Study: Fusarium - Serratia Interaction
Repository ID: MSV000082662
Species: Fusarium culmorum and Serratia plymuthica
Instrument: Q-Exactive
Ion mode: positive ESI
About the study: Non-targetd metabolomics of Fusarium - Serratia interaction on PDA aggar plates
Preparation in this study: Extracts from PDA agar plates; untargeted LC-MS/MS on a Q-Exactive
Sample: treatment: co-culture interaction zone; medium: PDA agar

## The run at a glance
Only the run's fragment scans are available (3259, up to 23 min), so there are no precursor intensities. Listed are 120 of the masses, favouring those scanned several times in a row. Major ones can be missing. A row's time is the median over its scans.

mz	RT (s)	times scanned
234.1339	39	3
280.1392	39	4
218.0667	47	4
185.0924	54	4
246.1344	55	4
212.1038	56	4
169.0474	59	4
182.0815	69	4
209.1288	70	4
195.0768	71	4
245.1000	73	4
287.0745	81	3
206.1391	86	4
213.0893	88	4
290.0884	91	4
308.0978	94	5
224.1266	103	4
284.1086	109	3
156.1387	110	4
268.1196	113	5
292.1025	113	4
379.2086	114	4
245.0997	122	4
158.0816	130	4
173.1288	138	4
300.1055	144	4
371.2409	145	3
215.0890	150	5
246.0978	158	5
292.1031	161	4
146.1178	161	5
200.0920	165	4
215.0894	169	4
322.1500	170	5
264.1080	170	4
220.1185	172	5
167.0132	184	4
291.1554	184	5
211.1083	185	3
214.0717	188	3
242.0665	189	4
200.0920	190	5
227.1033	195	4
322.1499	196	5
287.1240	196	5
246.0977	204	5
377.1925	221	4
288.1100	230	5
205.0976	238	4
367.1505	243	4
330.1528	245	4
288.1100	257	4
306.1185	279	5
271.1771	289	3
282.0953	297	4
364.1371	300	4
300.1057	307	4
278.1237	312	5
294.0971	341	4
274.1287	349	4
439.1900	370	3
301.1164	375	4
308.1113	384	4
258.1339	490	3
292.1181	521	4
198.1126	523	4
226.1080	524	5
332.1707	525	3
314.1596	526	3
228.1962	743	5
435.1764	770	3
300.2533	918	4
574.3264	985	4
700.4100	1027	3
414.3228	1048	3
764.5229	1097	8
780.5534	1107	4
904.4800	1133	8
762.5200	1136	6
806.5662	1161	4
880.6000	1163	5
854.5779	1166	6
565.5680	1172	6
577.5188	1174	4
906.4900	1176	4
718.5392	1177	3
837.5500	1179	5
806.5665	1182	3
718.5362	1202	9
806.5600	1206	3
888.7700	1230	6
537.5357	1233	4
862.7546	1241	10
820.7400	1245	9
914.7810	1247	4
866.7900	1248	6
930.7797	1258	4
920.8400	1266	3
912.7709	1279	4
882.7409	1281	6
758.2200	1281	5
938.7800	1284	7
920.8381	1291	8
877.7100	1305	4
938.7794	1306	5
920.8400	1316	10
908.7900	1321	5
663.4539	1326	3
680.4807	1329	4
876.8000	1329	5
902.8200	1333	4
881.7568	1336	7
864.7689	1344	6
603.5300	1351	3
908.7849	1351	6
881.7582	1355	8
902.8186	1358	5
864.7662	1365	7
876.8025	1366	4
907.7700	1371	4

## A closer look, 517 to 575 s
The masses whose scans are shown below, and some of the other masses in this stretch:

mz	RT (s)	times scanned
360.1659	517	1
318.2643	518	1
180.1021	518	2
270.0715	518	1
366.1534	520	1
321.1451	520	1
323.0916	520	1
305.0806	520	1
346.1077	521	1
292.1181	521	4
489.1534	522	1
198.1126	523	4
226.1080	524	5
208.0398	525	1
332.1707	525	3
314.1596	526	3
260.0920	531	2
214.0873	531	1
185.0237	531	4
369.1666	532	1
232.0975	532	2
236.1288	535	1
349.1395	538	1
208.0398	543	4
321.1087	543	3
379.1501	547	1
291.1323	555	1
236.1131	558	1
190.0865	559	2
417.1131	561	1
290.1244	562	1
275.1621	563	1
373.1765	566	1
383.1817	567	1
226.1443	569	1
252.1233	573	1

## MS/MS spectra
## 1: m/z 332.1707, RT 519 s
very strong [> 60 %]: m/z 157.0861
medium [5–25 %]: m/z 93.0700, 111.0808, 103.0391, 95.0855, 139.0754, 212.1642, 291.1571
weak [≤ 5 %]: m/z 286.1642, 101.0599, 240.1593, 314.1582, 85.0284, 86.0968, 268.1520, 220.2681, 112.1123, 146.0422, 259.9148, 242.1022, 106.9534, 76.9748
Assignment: Composition C15H26NO7+; not identified further.
Peak assignments:
- m/z 212.1642 C12H22NO2+
- m/z 157.0861 C8H13O3+
- m/z 139.0754 C8H11O2+
- m/z 111.0808 C7H11O+
- m/z 103.0391 C4H7O3+
- m/z 95.0855 C7H11+
- m/z 93.0700 C7H9+

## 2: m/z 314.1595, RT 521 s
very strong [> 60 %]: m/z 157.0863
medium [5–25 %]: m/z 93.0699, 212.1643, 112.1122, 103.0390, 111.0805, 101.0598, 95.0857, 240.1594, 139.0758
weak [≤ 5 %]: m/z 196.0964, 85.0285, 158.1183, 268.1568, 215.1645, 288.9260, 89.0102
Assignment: Composition C15H24NO6+; not identified further.
Peak assignments:
- m/z 240.1594 C13H22NO3+ (loss of C2H2O3)
- m/z 212.1643 C12H22NO2+
- m/z 196.0964 C10H14NO3+
- m/z 157.0863 C8H13O3+
- m/z 139.0758 C8H11O2+
- m/z 112.1122 C7H14N+
- m/z 111.0805 C7H11O+
- m/z 103.0390 C4H7O3+
- m/z 101.0598 C5H9O2+
- m/z 95.0857 C7H11+
- m/z 93.0699 C7H9+
- m/z 85.0285 C4H5O2+

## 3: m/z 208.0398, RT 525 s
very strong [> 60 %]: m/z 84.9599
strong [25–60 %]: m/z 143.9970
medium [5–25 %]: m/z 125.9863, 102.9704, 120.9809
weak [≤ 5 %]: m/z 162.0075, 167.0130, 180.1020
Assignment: Reads as calcium adduct ion (CaC7H10N3O2+).

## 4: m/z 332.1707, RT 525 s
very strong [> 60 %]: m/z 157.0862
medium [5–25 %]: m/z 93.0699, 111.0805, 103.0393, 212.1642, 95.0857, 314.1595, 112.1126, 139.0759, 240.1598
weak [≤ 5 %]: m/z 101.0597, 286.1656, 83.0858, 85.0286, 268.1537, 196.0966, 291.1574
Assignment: Composition C15H26NO7+; not identified further.
Peak assignments:
- m/z 314.1595 C15H24NO6+ (loss of H2O)
- m/z 240.1598 C13H22NO3+ (loss of C2H4O4)
- m/z 212.1642 C12H22NO2+
- m/z 157.0862 C8H13O3+
- m/z 139.0759 C8H11O2+
- m/z 112.1126 C7H14N+
- m/z 111.0805 C7H11O+
- m/z 103.0393 C4H7O3+
- m/z 101.0597 C5H9O2+
- m/z 95.0857 C7H11+
- m/z 93.0699 C7H9+

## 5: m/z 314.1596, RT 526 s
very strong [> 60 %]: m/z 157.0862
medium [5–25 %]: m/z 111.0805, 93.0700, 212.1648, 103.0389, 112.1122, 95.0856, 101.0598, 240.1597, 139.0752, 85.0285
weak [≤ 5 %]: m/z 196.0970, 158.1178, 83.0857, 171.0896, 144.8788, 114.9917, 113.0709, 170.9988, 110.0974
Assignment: Composition C15H24NO6+; not identified further.
Peak assignments:
- m/z 240.1597 C13H22NO3+ (loss of C2H2O3)
- m/z 212.1648 C12H22NO2+
- m/z 157.0862 C8H13O3+
- m/z 139.0752 C8H11O2+
- m/z 112.1122 C7H14N+
- m/z 111.0805 C7H11O+
- m/z 103.0389 C4H7O3+
- m/z 101.0598 C5H9O2+
- m/z 95.0856 C7H11+
- m/z 93.0700 C7H9+
- m/z 85.0285 C4H5O2+

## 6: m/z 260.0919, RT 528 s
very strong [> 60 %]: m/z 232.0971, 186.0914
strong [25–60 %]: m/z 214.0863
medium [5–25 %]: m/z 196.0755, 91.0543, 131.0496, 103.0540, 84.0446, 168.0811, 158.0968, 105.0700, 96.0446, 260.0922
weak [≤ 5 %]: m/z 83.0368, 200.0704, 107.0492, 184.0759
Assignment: Level 3: related to the [M+H]+ ion of Indole-3-pyrubate, O=C(O)C(=O)Cc1c[nH]c2ccccc12, with +C3H4O (+56.0262 Da). Ion C14H14NO4+, neutral C14H13NO4. The formula is firmer than the structure.
Peak assignments:
- m/z 260.0922 C14H14NO4+ (precursor)
- m/z 232.0971 C13H14NO3+ (loss of CO)
- m/z 214.0863 C13H12NO2+ (loss of CH2O2)
- m/z 186.0914 C12H12NO+ (loss of C2H2O3)
- m/z 184.0759 C12H10NO+ (loss of C2H4O3)
- m/z 131.0496 C9H7O+
- m/z 105.0700 C8H9+
- m/z 103.0540 C8H7+

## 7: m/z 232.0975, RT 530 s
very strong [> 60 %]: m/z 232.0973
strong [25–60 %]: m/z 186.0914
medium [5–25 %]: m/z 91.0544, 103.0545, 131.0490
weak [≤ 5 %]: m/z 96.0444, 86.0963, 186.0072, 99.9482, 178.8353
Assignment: Composition C13H14NO3+; not identified further.
Peak assignments:
- m/z 232.0973 C13H14NO3+ (precursor)
- m/z 186.0914 C12H12NO+ (loss of CH2O2)
- m/z 131.0490 C9H7O+
- m/z 103.0545 C8H7+
- m/z 96.0444 C5H6NO+
- m/z 91.0544 C7H7+

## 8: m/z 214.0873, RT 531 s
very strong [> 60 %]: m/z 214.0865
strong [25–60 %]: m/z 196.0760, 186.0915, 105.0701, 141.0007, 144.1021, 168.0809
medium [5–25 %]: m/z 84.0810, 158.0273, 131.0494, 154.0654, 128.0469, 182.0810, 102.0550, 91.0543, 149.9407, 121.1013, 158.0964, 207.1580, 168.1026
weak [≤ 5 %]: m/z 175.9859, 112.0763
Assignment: Likely formula C13H11NO2 ([M+H]+, ion C13H12NO2+).
Peak assignments:
- m/z 214.0865 C13H12NO2+ (precursor)
- m/z 196.0760 C13H10NO+ (loss of H2O)
- m/z 186.0915 C12H12NO+ (loss of CO)
- m/z 168.0809 C12H10N+ (loss of CH2O2)
- m/z 158.0964 C11H12N+ (loss of C2O2)
- m/z 154.0654 C11H8N+ (loss of C2H4O2)
- m/z 131.0494 C9H7O+ (loss of C4H5NO)
- m/z 105.0701 C8H9+
- m/z 91.0543 C7H7+

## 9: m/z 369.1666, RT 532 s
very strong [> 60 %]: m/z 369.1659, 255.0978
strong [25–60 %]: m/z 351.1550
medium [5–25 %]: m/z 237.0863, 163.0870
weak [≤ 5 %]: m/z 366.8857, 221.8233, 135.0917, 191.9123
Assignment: Tentative composition C17H25N2O7+. This scan alone may not settle the call.
Peak assignments:
- m/z 369.1659 C17H25N2O7+ (precursor)
- m/z 351.1550 C17H23N2O6+ (loss of H2O)
- m/z 255.0978 C11H15N2O5+
- m/z 237.0863 C11H13N2O4+
- m/z 163.0870 C9H11N2O+

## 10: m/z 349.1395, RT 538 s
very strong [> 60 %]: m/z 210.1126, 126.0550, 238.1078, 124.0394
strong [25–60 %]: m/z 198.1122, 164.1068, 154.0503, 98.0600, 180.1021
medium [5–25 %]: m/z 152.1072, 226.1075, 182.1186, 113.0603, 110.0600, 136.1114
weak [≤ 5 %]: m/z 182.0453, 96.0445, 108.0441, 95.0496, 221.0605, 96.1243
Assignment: Tentative composition C17H21N2O6+.
Peak assignments:
- m/z 238.1078 C12H16NO4+
- m/z 226.1075 C11H16NO4+
- m/z 210.1126 C11H16NO3+
- m/z 198.1122 C10H16NO3+
- m/z 182.1186 C10H16NO2+
- m/z 182.0453 C8H8NO4+
- m/z 180.1021 C10H14NO2+
- m/z 164.1068 C10H14NO+
- m/z 154.0503 C7H8NO3+
- m/z 152.1072 C9H14NO+
- m/z 136.1114 C9H14N+
- m/z 126.0550 C6H8NO2+
- m/z 124.0394 C6H6NO2+
- m/z 113.0603 C6H9O2+
- m/z 110.0600 C6H8NO+
- m/z 98.0600 C5H8NO+
- m/z 96.0445 C5H6NO+

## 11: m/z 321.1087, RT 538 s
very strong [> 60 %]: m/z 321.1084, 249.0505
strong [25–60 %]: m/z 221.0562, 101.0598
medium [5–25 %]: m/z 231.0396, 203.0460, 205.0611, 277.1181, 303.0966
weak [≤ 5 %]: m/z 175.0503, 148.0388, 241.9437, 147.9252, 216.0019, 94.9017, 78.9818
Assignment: Likely formula C15H16N2O6 ([M+H]+, ion C15H17N2O6+). Class: Pyridines and derivatives.
Peak assignments:
- m/z 321.1084 C15H17N2O6+ (precursor)
- m/z 303.0966 C15H15N2O5+ (loss of H2O)
- m/z 277.1181 C14H17N2O4+ (loss of CO2)
- m/z 249.0505 C11H9N2O5+ (loss of C4H8O)
- m/z 231.0396 C11H7N2O4+ (loss of C4H10O2)
- m/z 221.0562 C10H9N2O4+
- m/z 205.0611 C10H9N2O3+
- m/z 203.0460 C10H7N2O3+
- m/z 101.0598 C5H9O2+

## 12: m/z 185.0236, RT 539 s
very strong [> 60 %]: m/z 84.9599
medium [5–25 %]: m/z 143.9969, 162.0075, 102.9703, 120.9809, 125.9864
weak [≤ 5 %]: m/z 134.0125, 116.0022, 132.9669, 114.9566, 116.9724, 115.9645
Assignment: Reads as calcium adduct ion (CaC5H9N2O3+).

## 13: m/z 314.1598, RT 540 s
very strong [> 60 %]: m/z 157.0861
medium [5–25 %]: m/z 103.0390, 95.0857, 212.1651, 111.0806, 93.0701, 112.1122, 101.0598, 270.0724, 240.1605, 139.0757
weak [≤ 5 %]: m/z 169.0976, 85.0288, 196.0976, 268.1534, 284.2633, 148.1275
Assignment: Composition C15H24NO6+; not identified further.
Peak assignments:
- m/z 240.1605 C13H22NO3+ (loss of C2H2O3)
- m/z 212.1651 C12H22NO2+
- m/z 157.0861 C8H13O3+
- m/z 139.0757 C8H11O2+
- m/z 112.1122 C7H14N+
- m/z 111.0806 C7H11O+
- m/z 103.0390 C4H7O3+
- m/z 101.0598 C5H9O2+
- m/z 95.0857 C7H11+
- m/z 93.0701 C7H9+
- m/z 85.0288 C4H5O2+

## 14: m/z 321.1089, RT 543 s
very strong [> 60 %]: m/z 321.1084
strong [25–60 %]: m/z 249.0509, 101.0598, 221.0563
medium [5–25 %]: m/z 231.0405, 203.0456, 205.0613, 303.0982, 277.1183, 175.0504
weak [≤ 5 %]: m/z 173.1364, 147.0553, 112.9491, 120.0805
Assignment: Likely formula C15H16N2O6 ([M+H]+, ion C15H17N2O6+). Class: Pyridines and derivatives.
Peak assignments:
- m/z 321.1084 C15H17N2O6+ (precursor)
- m/z 303.0982 C15H15N2O5+ (loss of H2O)
- m/z 277.1183 C14H17N2O4+ (loss of CO2)
- m/z 249.0509 C11H9N2O5+ (loss of C4H8O)
- m/z 231.0405 C11H7N2O4+ (loss of C4H10O2)
- m/z 221.0563 C10H9N2O4+
- m/z 205.0613 C10H9N2O3+
- m/z 203.0456 C10H7N2O3+
- m/z 175.0504 C9H7N2O2+
- m/z 147.0553 C8H7N2O+
- m/z 101.0598 C5H9O2+

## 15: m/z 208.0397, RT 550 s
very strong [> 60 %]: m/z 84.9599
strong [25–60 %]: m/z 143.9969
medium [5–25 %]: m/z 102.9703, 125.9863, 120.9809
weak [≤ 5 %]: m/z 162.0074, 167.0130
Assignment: Reads as calcium adduct ion (CaC7H10N3O2+).

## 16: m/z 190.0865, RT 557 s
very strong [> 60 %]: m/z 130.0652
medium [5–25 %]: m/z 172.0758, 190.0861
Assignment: Likely formula C11H11NO2 ([M+H]+, ion C11H12NO2+).
Peak assignments:
- m/z 190.0861 C11H12NO2+ (precursor)
- m/z 172.0758 C11H10NO+ (loss of H2O)
- m/z 130.0652 C9H8N+ (loss of C2H4O2)

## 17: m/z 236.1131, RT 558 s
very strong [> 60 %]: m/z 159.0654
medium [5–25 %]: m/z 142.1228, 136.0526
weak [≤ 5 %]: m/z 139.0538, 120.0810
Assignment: [M+NH4]+ of C9H14O6; probably triacetin, CC(=O)OCC(COC(C)=O)OC(C)=O or a near isomer.
Peak assignments:
- m/z 159.0654 C7H11O4+ (loss of C2H7NO2)
- m/z 136.0526 C8H8O2+•
Ranked candidates for C9H14O6 [M+NH4]+:
- 44% triacetin, CC(=O)OCC(COC(C)=O)OC(C)=O
- 56% none of these

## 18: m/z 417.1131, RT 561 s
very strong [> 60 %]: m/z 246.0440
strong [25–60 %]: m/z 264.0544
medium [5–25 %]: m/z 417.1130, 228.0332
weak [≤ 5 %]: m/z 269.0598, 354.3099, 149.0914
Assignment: Ranked ion formulas (unconfirmed): C20H21N2O6S+ 0.12.

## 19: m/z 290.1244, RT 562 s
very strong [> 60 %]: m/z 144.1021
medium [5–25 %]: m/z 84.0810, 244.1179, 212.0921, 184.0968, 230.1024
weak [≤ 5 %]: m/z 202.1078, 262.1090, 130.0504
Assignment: Likely formula C12H19NO7 ([M+H]+, ion C12H20NO7+). Class: Carboxylic acids and derivatives.
Peak assignments:
- m/z 244.1179 C11H18NO5+ (loss of CH2O2)
- m/z 230.1024 C10H16NO5+ (loss of C2H4O2)
- m/z 212.0921 C10H14NO4+ (loss of C2H6O3)
- m/z 184.0968 C9H14NO3+
- m/z 144.1021 C7H14NO2+
- m/z 84.0810 C5H10N+

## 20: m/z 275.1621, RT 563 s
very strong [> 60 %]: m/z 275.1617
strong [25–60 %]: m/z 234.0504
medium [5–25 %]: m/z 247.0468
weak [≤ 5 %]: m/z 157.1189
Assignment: Composition C15H24NaO3+; not identified further. This ion alone may not settle the call.

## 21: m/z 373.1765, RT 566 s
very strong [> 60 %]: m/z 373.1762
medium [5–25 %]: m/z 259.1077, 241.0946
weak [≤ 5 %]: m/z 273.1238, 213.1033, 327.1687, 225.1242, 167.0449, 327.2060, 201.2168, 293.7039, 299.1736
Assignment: Tentative composition C20H25N2O5+.
Peak assignments:
- m/z 373.1762 C20H25N2O5+ (precursor)
- m/z 327.1687 C19H23N2O3+ (loss of CH2O2)
- m/z 273.1238 C15H17N2O3+
- m/z 259.1077 C14H15N2O3+
- m/z 241.0946 C11H15NO5+•
- m/z 225.1242 C11H17N2O3+
- m/z 213.1033 C13H13N2O+
- m/z 167.0449 C7H7N2O3+
Ranked candidates for C20H24N2O5 [M+H]+:
- 16% CC(C)CC1OC(=O)C(Cc2c[nH]c3ccccc23)N(C)C(=O)COC1=O (in silico)
- 84% none of these

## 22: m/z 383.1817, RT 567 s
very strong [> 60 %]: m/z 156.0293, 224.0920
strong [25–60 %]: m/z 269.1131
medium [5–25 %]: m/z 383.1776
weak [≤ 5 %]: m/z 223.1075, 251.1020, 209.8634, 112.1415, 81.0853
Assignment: Ranked ion formulas (unconfirmed): C18H27N2O7+ 0.30.

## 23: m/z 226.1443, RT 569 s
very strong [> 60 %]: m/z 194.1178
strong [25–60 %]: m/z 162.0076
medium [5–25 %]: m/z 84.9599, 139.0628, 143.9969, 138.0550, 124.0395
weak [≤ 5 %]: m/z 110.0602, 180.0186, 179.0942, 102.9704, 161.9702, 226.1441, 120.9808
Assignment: Likely formula C12H19NO3 ([M+H]+, ion C12H20NO3+).
Peak assignments:
- m/z 226.1441 C12H20NO3+ (precursor)
- m/z 194.1178 C11H16NO2+ (loss of CH4O)
- m/z 139.0628 C7H9NO2+•
- m/z 138.0550 C7H8NO2+ (loss of C5H12O)
- m/z 124.0395 C6H6NO2+

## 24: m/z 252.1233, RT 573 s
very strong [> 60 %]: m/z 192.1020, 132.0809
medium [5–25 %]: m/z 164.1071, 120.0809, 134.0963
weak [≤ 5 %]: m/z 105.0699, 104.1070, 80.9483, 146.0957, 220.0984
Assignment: Likely formula C13H17NO4 ([M+H]+, ion C13H18NO4+). Class: Carboxylic acids and derivatives.
Peak assignments:
- m/z 192.1020 C11H14NO2+ (loss of C2H4O2)
- m/z 164.1071 C10H14NO+ (loss of C3H4O3)
- m/z 134.0963 C9H12N+
- m/z 132.0809 C9H10N+
- m/z 120.0809 C8H10N+
- m/z 105.0699 C8H9+

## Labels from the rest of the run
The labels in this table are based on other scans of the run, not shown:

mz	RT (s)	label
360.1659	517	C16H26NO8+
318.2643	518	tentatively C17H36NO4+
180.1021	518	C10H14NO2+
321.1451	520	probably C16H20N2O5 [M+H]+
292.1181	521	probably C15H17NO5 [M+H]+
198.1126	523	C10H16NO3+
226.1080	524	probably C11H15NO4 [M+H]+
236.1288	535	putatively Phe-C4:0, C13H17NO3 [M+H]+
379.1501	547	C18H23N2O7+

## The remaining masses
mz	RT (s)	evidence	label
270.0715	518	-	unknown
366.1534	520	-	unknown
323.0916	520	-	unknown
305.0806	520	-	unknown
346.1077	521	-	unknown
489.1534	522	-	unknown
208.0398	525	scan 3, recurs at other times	probably a calcium adduct ion (perhaps background, or a peak's tail)
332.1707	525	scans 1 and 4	C15H26NO7+
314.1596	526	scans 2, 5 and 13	C15H24NO6+
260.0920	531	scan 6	probably C14H13NO4 [M+H]+
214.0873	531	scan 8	probably C13H11NO2 [M+H]+
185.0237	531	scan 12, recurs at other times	probably a calcium adduct ion (perhaps background, or a peak's tail)
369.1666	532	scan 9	tentatively C17H25N2O7+
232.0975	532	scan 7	C13H14NO3+
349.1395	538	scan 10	tentatively C17H21N2O6+
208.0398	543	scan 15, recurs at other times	probably a calcium adduct ion (perhaps background, or a peak's tail)
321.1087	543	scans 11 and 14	probably C15H16N2O6 [M+H]+
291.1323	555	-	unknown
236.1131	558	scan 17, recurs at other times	likely triacetin or an isomer, C9H14O6 [M+NH4]+ (perhaps background, or a peak's tail)
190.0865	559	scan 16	probably C11H11NO2 [M+H]+
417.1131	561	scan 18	unknown
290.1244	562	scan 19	probably C12H19NO7 [M+H]+
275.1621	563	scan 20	probably C15H24NaO3+
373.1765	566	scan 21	tentatively C20H25N2O5+
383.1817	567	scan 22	unknown
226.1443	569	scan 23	probably C12H19NO3 [M+H]+
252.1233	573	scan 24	probably C13H17NO4 [M+H]+